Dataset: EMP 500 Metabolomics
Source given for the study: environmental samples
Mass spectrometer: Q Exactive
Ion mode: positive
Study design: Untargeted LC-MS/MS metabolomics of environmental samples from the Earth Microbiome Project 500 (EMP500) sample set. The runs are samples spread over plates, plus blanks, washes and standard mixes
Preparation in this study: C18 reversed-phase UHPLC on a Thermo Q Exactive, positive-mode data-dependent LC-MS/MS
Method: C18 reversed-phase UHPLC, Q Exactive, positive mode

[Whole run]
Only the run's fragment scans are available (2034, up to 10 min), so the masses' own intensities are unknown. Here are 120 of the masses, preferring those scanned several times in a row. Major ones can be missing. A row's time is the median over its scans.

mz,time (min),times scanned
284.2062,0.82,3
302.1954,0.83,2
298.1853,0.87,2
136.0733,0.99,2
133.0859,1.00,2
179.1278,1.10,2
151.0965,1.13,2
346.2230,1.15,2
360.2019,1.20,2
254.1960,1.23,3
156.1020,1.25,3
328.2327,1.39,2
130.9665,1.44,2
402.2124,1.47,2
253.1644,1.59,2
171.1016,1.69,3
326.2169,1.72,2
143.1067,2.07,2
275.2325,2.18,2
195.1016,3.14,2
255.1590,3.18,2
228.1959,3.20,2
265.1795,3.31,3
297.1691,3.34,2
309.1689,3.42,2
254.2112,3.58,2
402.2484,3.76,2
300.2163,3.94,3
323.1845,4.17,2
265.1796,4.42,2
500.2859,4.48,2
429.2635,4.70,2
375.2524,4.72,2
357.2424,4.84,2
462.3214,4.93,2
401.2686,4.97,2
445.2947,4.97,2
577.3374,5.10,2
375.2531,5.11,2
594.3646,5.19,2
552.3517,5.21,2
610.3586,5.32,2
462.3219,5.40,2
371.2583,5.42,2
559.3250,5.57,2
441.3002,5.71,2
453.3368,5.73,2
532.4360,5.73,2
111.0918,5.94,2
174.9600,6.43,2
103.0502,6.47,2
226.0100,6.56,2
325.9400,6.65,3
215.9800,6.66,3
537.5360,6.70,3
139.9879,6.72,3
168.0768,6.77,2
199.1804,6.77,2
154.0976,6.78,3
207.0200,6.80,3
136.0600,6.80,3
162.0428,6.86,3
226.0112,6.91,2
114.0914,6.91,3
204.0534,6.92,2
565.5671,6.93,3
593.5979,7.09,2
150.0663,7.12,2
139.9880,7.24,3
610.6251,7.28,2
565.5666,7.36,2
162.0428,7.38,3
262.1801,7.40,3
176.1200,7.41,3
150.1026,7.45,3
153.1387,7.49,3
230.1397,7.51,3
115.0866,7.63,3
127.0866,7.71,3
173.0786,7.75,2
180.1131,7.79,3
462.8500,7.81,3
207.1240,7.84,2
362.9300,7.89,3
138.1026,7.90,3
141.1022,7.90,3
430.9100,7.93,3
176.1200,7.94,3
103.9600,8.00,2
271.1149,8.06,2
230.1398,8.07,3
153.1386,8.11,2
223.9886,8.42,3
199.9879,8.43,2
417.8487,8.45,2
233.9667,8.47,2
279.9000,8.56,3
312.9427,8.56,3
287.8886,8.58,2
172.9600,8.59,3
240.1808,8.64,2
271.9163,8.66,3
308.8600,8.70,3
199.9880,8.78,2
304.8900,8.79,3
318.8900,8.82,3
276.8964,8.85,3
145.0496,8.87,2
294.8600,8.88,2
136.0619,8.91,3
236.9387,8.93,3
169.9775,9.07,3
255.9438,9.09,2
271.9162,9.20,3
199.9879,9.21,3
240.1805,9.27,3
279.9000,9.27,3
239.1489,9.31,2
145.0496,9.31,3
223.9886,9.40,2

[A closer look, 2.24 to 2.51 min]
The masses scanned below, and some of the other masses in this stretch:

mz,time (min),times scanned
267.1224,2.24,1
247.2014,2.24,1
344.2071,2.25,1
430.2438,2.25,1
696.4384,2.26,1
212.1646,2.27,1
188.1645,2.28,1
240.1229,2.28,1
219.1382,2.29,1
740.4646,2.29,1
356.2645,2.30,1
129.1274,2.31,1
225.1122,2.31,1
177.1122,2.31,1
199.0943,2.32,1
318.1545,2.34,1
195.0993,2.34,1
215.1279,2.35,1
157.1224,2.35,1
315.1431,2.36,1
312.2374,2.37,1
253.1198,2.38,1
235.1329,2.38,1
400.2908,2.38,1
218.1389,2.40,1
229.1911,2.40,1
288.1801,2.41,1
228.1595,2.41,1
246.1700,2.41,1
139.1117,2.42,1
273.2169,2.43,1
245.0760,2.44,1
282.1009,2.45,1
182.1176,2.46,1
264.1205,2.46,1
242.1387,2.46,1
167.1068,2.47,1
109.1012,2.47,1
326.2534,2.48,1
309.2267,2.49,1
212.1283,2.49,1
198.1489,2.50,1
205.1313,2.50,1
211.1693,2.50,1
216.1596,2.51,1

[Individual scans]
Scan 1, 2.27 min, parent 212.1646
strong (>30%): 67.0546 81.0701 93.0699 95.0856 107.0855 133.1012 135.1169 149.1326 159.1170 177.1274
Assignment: Composition C12H22NO2+; not identified further.
Fragment ions: 177.1274 C12H17O+ (loss of H2O + NH3); 159.1170 C12H15+ (loss of 2 H2O + NH3); 149.1326 C11H17+ (loss of CH5NO2); 135.1169 C10H15+ (loss of C2H7NO2); 133.1012 C10H13+; 107.0855 C8H11+; 95.0856 C7H11+; 93.0699 C7H9+; 81.0701 C6H9+; 67.0546 C5H7+

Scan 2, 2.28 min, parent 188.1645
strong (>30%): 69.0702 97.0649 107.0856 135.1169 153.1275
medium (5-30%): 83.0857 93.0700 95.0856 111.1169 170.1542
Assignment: C10H22NO2+; most likely C10H21NO2 as [M+H]+. No structure assigned.
Fragment ions: 170.1542 C10H20NO+ (loss of H2O); 153.1275 C10H17O+ (loss of H2O + NH3); 135.1169 C10H15+ (loss of 2 H2O + NH3); 111.1169 C8H15+ (loss of C2H7NO2); 107.0856 C8H11+; 97.0649 C6H9O+; 95.0856 C7H11+; 93.0700 C7H9+; 83.0857 C6H11+; 69.0702 C5H9+

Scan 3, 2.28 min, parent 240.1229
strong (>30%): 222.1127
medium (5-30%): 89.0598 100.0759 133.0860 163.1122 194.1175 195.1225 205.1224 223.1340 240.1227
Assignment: C12H18NO4+; most likely C12H17NO4 as [M+H]+. No structure assigned.
Fragment ions: 240.1227 C12H18NO4+ precursor; 222.1127 C12H16NO3+ (loss of H2O); 194.1175 C11H16NO2+ (loss of CH2O2); 163.1122 C11H15O+ (loss of CH3NO3); 133.0860 C6H13O3+; 100.0759 C5H10NO+; 89.0598 C4H9O2+

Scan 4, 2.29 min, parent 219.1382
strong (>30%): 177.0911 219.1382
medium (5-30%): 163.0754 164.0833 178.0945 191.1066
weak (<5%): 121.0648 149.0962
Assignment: Composition C14H19O2+; not identified further.
Candidates for C14H18O2 [M+H]+, with the chance of each: 2,2,7,7-tetramethyl-3,6-dihydrofuro[3,2-g][1]benzofuran, CC1(C)Cc2ccc3c(c2O1)OC(C)(C)C3 (0.06); 3,8-dimethyl-2,3,4,7,8,9-hexahydropyrano[2,3-g]chromene, CC1COc2cc3c(cc2C1)OCC(C)C3 (0.05); 2,2-dimethyl-7-(2-methylprop-2-enoxy)-3H-1-benzofuran, C=C(C)COc1cccc2c1OC(C)(C)C2 (0.04); other (0.85)
Fragment ions: 219.1382 C14H19O2+ precursor; 191.1066 C12H15O2+ (loss of C2H4); 177.0911 C11H13O2+ (loss of C3H6); 164.0833 C10H12O2+•; 163.0754 C10H11O2+ (loss of C4H8); 149.0962 C10H13O+ (loss of C4H6O); 121.0648 C8H9O+ (loss of C6H10O)

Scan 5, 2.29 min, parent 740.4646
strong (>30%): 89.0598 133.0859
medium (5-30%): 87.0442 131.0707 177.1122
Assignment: [M+NH4]+ of C32H66O17, probably HO-PEG16-OH, OCCOCCOCCOCCOCCOCCOCCOCCOCCOCCOCCOCCOCCOCCOCCOCCO. Class: Organooxygen compounds.
Candidates for C32H66O17 [M+NH4]+, with the chance of each: HO-PEG16-OH, OCCOCCOCCOCCOCCOCCOCCOCCOCCOCCOCCOCCOCCOCCOCCOCCO (0.84); other (0.16)
Fragment ions: 177.1122 C8H17O4+; 133.0859 C6H13O3+; 131.0707 C6H11O3+; 89.0598 C4H9O2+; 87.0442 C4H7O2+

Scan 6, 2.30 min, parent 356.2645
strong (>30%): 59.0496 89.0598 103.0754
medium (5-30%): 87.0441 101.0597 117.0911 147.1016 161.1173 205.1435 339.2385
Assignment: C16H38NO7+; most likely C16H34O7 as [M+NH4]+. No structure assigned. Class: Organooxygen compounds.
Fragment ions: 339.2385 C16H35O7+ (loss of NH3); 161.1173 C8H17O3+; 147.1016 C7H15O3+; 117.0911 C6H13O2+; 103.0754 C5H11O2+; 101.0597 C5H9O2+; 89.0598 C4H9O2+; 87.0441 C4H7O2+; 59.0496 C3H7O+

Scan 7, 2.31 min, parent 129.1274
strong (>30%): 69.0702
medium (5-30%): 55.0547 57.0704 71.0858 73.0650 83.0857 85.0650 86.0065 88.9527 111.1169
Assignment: C8H17O+; most likely C8H16O as [M+H]+. No structure assigned.
Fragment ions: 111.1169 C8H15+ (loss of H2O); 85.0650 C5H9O+ (loss of C3H8); 83.0857 C6H11+ (loss of C2H6O); 73.0650 C4H9O+ (loss of C4H8); 71.0858 C5H11+ (loss of C3H6O); 69.0702 C5H9+ (loss of C3H8O); 57.0704 C4H9+ (loss of C4H8O); 55.0547 C4H7+ (loss of C4H10O)

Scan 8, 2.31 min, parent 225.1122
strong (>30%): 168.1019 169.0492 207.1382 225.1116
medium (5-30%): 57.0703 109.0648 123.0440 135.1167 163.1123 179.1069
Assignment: C12H17O4+; most likely C12H16O4 as [M+H]+. No structure assigned.
Candidates for C12H16O4 [M+H]+, with the chance of each: C=C1C(O)=C(C(=O)C(C)CC)C(=O)OC1C (0.26); 2-methylpropyl 2-(3,4-dihydroxyphenyl)acetate, CC(C)COC(=O)Cc1ccc(O)c(O)c1 (0.13); butyl 2-(3,4-dihydroxyphenyl)acetate, CCCCOC(=O)Cc1ccc(O)c(O)c1 (0.10); other (0.51)
Fragment ions: 225.1116 C12H17O4+ precursor; 179.1069 C11H15O2+ (loss of CH2O2); 169.0492 C8H9O4+ (loss of C4H8); 163.1123 C11H15O+ (loss of CH2O3); 135.1167 C10H15+ (loss of C2H2O4); 123.0440 C7H7O2+; 109.0648 C7H9O+; 57.0703 C4H9+

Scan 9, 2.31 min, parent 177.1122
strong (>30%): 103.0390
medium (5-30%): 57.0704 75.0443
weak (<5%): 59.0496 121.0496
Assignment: Composition C8H17O4+; not identified further.
Fragment ions: 121.0496 C4H9O4+ (loss of C4H8); 103.0390 C4H7O3+ (loss of C4H10O); 75.0443 C3H7O2+; 59.0496 C3H7O+; 57.0704 C4H9+

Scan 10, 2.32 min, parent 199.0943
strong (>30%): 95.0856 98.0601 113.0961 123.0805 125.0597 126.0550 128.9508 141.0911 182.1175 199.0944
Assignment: C8H16NaO4+; most likely C8H16O4 as [M+Na]+. No structure assigned. Another ion of the same compound would help confirm this.
Fragment ions: 199.0944 C8H16NaO4+ precursor; 141.0911 C8H13O2+; 125.0597 C7H9O2+; 123.0805 C8H11O+; 113.0961 C7H13O+ (loss of CH3NaO3); 95.0856 C7H11+

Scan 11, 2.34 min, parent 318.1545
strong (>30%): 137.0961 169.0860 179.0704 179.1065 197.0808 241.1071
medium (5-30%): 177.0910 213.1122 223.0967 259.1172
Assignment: C14H24NO7+; most likely C14H20O7 as [M+NH4]+. No structure assigned.
Fragment ions: 259.1172 C12H19O6+ (loss of C2H5NO); 241.1071 C12H17O5+ (loss of C2H7NO2); 223.0967 C12H15O4+; 213.1122 C11H17O4+; 197.0808 C10H13O4+; 179.1065 C11H15O2+; 177.0910 C11H13O2+; 169.0860 C9H13O3+; 137.0961 C9H13O+

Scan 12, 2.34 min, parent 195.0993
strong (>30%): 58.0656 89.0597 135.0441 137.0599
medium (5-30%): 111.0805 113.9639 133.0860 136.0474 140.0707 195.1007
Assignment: Composition C9H16NaO3+; not identified further. Another ion of the same compound would help confirm this.

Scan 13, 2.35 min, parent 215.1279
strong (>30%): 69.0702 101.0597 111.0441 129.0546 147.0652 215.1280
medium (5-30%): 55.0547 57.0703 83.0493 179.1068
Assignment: Composition C11H19O4+; not identified further.
Fragment ions: 215.1280 C11H19O4+ precursor; 179.1068 C11H15O2+ (loss of 2 H2O); 147.0652 C6H11O4+ (loss of C5H8); 129.0546 C6H9O3+ (loss of C5H10O); 111.0441 C6H7O2+; 101.0597 C5H9O2+; 83.0493 C5H7O+; 69.0702 C5H9+; 57.0703 C4H9+; 55.0547 C4H7+

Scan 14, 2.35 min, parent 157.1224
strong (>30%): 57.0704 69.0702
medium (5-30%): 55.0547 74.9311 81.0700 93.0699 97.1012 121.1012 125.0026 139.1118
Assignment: C9H17O2+; most likely C9H16O2 as [M+H]+. No structure assigned.
Fragment ions: 139.1118 C9H15O+ (loss of H2O); 121.1012 C9H13+ (loss of 2 H2O); 97.1012 C7H13+ (loss of C2H4O2); 93.0699 C7H9+; 81.0700 C6H9+ (loss of C3H8O2); 69.0702 C5H9+ (loss of C4H8O2); 57.0704 C4H9+; 55.0547 C4H7+

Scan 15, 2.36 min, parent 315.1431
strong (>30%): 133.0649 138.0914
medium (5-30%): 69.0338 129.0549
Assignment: Ion formula probably C15H23O7+. This scan alone may not settle the call.
Fragment ions: 133.0649 C9H9O+; 129.0549 C6H9O3+; 69.0338 C4H5O+

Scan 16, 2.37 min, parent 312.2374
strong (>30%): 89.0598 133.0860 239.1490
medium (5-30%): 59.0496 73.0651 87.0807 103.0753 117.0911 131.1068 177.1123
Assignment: C14H34NO6+; most likely C14H30O6 as [M+NH4]+. No structure assigned. Class: Organooxygen compounds.
Fragment ions: 239.1490 C10H23O6+ (loss of C4H11N); 133.0860 C6H13O3+; 131.1068 C7H15O2+; 117.0911 C6H13O2+; 103.0753 C5H11O2+; 89.0598 C4H9O2+; 87.0807 C5H11O+; 73.0651 C4H9O+; 59.0496 C3H7O+

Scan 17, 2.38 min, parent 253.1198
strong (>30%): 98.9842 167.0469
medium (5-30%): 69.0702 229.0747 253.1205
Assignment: Ion formula probably C10H22O5P+.
Candidates for C10H21O5P [M+H]+, with the chance of each: CC(C)(CO)COP1(=O)OCC(C)(C)CO1 (in silico) (0.14); CCC(OP1(=O)OCC(C)(C)CO1)C(C)O (0.07); other (0.79)
Fragment ions: 253.1205 C10H22O5P+ precursor; 167.0469 C5H12O4P+ (loss of C5H10O); 98.9842 H4O4P+; 69.0702 C5H9+

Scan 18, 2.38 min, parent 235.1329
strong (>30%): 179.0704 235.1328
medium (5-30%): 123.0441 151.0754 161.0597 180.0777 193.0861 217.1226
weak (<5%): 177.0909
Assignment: Composition C14H19O3+; not identified further.
Fragment ions: 235.1328 C14H19O3+ precursor; 217.1226 C14H17O2+ (loss of H2O); 193.0861 C11H13O3+ (loss of C3H6); 180.0777 C10H12O3+•; 179.0704 C10H11O3+ (loss of C4H8); 177.0909 C11H13O2+ (loss of C3H6O); 161.0597 C10H9O2+ (loss of C4H10O); 151.0754 C9H11O2+ (loss of C5H8O); 123.0441 C7H7O2+

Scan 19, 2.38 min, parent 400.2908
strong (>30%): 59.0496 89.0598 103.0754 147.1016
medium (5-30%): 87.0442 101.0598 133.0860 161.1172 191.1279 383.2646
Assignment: C18H42NO8+; most likely C18H38O8 as [M+NH4]+. No structure assigned. Class: Organooxygen compounds.
Fragment ions: 383.2646 C18H39O8+ (loss of NH3); 191.1279 C9H19O4+; 161.1172 C8H17O3+; 147.1016 C7H15O3+; 133.0860 C6H13O3+; 103.0754 C5H11O2+; 101.0598 C5H9O2+; 89.0598 C4H9O2+; 87.0442 C4H7O2+; 59.0496 C3H7O+

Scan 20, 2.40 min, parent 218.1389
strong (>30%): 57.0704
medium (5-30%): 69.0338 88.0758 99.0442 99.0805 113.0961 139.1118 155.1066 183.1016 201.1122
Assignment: Composition C10H20NO4+; not identified further.
Fragment ions: 201.1122 C10H17O4+ (loss of NH3); 183.1016 C10H15O3+ (loss of H2O + NH3); 155.1066 C9H15O2+ (loss of CH5NO2); 139.1118 C9H15O+ (loss of CH5NO3); 113.0961 C7H13O+; 99.0805 C6H11O+; 99.0442 C5H7O2+; 69.0338 C4H5O+; 57.0704 C4H9+

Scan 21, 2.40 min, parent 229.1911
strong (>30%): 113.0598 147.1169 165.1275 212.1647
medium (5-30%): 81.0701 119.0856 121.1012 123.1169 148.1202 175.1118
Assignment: Ion formula probably C12H25N2O2+.
Fragment ions: 212.1647 C12H22NO2+ (loss of NH3); 165.1275 C11H17O+; 147.1169 C11H15+; 123.1169 C9H15+; 121.1012 C9H13+; 119.0856 C9H11+; 113.0598 C6H9O2+; 81.0701 C6H9+

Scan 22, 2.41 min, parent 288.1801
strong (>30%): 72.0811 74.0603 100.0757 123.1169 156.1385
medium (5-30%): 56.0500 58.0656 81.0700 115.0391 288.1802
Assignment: [M+H]+ of C14H25NO5, probably COC(=O)CCC(=O)OC1CC(C)(C)N(O)C(C)(C)C1.
Candidates for C14H25NO5 [M+H]+, with the chance of each: COC(=O)CCC(=O)OC1CC(C)(C)N(O)C(C)(C)C1 (0.73); other (0.27)
Fragment ions: 288.1802 C14H26NO5+ precursor; 156.1385 C9H18NO+; 123.1169 C9H15+; 115.0391 C5H7O3+; 100.0757 C5H10NO+; 81.0700 C6H9+; 74.0603 C3H8NO+; 72.0811 C4H10N+; 58.0656 C3H8N+; 56.0500 C3H6N+

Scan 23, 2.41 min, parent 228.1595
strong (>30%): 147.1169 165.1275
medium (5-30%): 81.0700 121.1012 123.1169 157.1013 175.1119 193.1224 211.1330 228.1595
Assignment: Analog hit: a known compound | NC(CCCCCC(=O)O)CCCCC(=O)O | [M+H]+ | delta -18.0106 | -H2O. 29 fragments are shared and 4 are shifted. That gives C12H22NO3+. Probably water lost: an anhydro form, or an in-source dehydration ion of the same compound; the site is not known. Treat the relationship as a lead only.
Fragment ions: 228.1595 C12H22NO3+ precursor; 211.1330 C12H19O3+ (loss of NH3); 193.1224 C12H17O2+ (loss of H2O + NH3); 175.1119 C12H15O+ (loss of 2 H2O + NH3); 165.1275 C11H17O+ (loss of CH5NO2); 157.1013 C12H13+; 147.1169 C11H15+; 123.1169 C9H15+; 121.1012 C9H13+; 81.0700 C6H9+

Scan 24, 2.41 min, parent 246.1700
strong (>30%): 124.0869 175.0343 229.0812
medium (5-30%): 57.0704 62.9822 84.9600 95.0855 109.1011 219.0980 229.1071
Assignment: Ion formula probably C12H24NO4+. Much of the strong signal is not assigned to this ion.

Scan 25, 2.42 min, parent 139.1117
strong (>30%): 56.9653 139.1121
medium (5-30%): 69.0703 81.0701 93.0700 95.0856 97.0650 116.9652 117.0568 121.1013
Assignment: Elutes with scan 14, and together they fit one molecule, C9H16O2, as [M+H]+ there and [M+H-H2O]+ here. So this ion is probably C9H15O+.

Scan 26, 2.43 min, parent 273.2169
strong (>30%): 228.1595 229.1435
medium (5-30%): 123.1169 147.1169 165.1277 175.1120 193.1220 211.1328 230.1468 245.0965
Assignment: Neutral losses: C2H7N to 228.1595. By mass alone: 123.1169 C9H15+. No confident formula. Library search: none.

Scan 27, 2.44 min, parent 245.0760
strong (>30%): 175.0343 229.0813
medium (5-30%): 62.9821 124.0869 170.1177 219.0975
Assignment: Formula candidates: C9H13N2O6+, score 0.15. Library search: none.

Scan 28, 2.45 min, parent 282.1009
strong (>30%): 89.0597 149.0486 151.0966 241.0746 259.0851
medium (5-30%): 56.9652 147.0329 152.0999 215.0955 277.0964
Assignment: Likely calcium adduct ion: CaC12H20NO4+.

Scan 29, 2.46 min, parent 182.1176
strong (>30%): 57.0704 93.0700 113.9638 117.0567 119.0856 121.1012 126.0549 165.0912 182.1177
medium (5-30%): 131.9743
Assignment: C10H16NO2+; most likely C10H15NO2 as [M+H]+. No structure assigned.
Fragment ions: 182.1177 C10H16NO2+ precursor; 165.0912 C10H13O2+ (loss of NH3); 126.0549 C6H8NO2+ (loss of C4H8); 121.1012 C9H13+ (loss of CH3NO2); 119.0856 C9H11+ (loss of CH5NO2); 117.0567 C8H7N+•; 93.0700 C7H9+ (loss of C3H7NO2); 57.0704 C4H9+

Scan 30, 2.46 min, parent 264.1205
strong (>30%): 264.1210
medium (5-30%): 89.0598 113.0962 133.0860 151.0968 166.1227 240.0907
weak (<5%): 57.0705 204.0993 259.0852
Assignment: Ion formula probably C12H19NNaO4+.
Candidates for C12H19NO4 [M+Na]+, with the chance of each: 3-oxo-C8-homoserine lactone, CCCCCC(=O)CC(=O)NC1CCOC1=O (0.13); other (0.87)
Fragment ions: 264.1210 C12H19NNaO4+ precursor; 204.0993 C10H15NNaO2+ (loss of C2H4O2); 166.1227 C10H16NO+ (loss of C2H3NaO3); 151.0968 C6H15O4+; 133.0860 C6H13O3+; 113.0962 C7H13O+; 89.0598 C4H9O2+; 57.0705 C4H9+

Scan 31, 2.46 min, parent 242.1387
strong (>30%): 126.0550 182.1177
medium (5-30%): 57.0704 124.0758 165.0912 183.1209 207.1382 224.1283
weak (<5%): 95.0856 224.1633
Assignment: C12H20NO4+; most likely C12H19NO4 as [M+H]+. No structure assigned.
Fragment ions: 224.1283 C12H18NO3+ (loss of H2O); 182.1177 C10H16NO2+ (loss of C2H4O2); 165.0912 C10H13O2+ (loss of C2H7NO2); 126.0550 C6H8NO2+; 124.0758 C7H10NO+; 95.0856 C7H11+; 57.0704 C4H9+

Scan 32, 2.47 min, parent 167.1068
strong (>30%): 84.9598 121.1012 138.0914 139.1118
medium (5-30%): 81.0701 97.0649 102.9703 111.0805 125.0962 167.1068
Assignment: Composition C10H15O2+; not identified further.
Candidates for C10H14O2 [M+H]+, with the chance of each: Camphorquinone, CC12CCC(C(=O)C1=O)C2(C)C (0.22); other (0.78)
Fragment ions: 167.1068 C10H15O2+ precursor; 139.1118 C9H15O+ (loss of CO); 125.0962 C8H13O+ (loss of C2H2O); 121.1012 C9H13+ (loss of CH2O2); 111.0805 C7H11O+ (loss of C3H4O); 97.0649 C6H9O+ (loss of C4H6O); 81.0701 C6H9+ (loss of C4H6O2)

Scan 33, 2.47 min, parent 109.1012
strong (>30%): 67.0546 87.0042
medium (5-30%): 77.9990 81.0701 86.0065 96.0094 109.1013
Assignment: Composition C8H13+; not identified further. This scan alone may not settle the call. Much of the strong signal is not assigned to this ion.

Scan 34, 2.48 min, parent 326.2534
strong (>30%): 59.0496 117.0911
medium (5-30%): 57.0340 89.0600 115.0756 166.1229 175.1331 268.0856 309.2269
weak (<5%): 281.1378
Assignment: Tentatively PPG (5), CC(O)COC(C)COC(C)COC(C)COC(C)CO (C15H32O6, [M+NH4]+). Class: Organooxygen compounds.
Candidates for C15H32O6 [M+NH4]+, with the chance of each: PPG (5), CC(O)COC(C)COC(C)COC(C)COC(C)CO (0.68); OCCCOCCCOCCCOCCCOCCCO (0.09); CC(O)COCC(C)OC(C)COCC(C)OC(C)CO (0.03); other (0.20)
Fragment ions: 309.2269 C15H33O6+ (loss of NH3); 175.1331 C9H19O3+; 166.1229 C10H16NO+; 117.0911 C6H13O2+; 115.0756 C6H11O2+; 89.0600 C4H9O2+; 59.0496 C3H7O+; 57.0340 C3H5O+

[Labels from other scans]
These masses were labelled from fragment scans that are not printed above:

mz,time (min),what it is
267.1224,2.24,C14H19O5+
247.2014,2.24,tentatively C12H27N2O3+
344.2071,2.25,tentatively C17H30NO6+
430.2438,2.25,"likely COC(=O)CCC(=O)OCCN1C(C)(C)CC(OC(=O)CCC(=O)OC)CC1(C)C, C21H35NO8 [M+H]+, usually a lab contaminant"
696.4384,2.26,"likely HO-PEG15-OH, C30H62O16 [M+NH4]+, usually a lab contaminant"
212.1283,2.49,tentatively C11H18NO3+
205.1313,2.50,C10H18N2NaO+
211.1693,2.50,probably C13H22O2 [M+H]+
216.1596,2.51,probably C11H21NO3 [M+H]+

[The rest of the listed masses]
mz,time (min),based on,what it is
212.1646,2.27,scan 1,C12H22NO2+
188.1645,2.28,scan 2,probably C10H21NO2 [M+H]+
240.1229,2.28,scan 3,probably C12H17NO4 [M+H]+
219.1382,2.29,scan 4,C14H19O2+
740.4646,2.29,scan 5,"likely HO-PEG16-OH, C32H66O17 [M+NH4]+, usually a lab contaminant"
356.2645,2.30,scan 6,probably C16H34O7 [M+NH4]+
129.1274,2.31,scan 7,probably C8H16O [M+H]+
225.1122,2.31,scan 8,probably C12H16O4 [M+H]+
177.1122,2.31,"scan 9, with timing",probably [M+H]+ of the molecule that gives 199.0943 (C8H16O4)
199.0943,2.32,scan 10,probably C8H16O4 [M+Na]+
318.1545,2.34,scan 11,probably C14H20O7 [M+NH4]+
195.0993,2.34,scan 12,probably C9H16NaO3+
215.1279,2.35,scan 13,C11H19O4+
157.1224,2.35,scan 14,probably C9H16O2 [M+H]+
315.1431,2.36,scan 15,tentatively C15H23O7+
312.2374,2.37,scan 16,probably C14H30O6 [M+NH4]+
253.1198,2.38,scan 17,tentatively C10H22O5P+
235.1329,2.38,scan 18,C14H19O3+
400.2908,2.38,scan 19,probably C18H38O8 [M+NH4]+
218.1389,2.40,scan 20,C10H20NO4+
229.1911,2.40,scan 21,tentatively C12H25N2O2+
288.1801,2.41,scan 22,"likely COC(=O)CCC(=O)OC1CC(C)(C)N(O)C(C)(C)C1, C14H25NO5 [M+H]+, usually a lab contaminant"
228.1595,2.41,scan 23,C12H22NO3+
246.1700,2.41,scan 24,tentatively C12H24NO4+ (the spectrum may be mixed)
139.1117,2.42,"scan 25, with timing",probably [M+H-H2O]+ of the molecule that gives 157.1224 (C9H16O2)
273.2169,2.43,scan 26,unassigned
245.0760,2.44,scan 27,unassigned
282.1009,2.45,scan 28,probably a calcium adduct ion
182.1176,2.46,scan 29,probably C10H15NO2 [M+H]+
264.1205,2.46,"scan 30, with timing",probably [M+Na]+ of the molecule that gives 242.1387 (C12H19NO4)
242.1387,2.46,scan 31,probably C12H19NO4 [M+H]+
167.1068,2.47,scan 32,C10H15O2+
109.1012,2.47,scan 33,probably C8H13+ (the spectrum may be mixed)
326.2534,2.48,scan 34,"tentatively PPG (5), C15H32O6 [M+NH4]+, usually a lab contaminant"
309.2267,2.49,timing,"probably [M+H]+ of the molecule that gives 326.2534 (tentatively PPG (5)), usually a lab contaminant"
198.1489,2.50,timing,probably [M+H-H2O]+ of the molecule that gives 216.1596 (C11H21NO3)

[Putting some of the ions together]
- At 2.32 min, 2 masses probably come from one molecule, C8H16O4: 199.0943 [M+Na]+ and 177.1122 [M+H]+.
- At 2.35 min, 2 masses probably come from one molecule, C9H16O2: 157.1224 [M+H]+ and 139.1117 [M+H-H2O]+.
- At 2.46 min, 2 masses probably come from one molecule, C12H19NO4: 242.1387 [M+H]+ and 264.1205 [M+Na]+.
- At 2.48 min, 2 masses probably come from one molecule, tentatively PPG (5) (C15H32O6), usually a lab contaminant: 326.2534 [M+NH4]+ and 309.2267 [M+H]+.
- At 2.51 min, 2 masses probably come from one molecule, C11H21NO3: 216.1596 [M+H]+ and 198.1489 [M+H-H2O]+.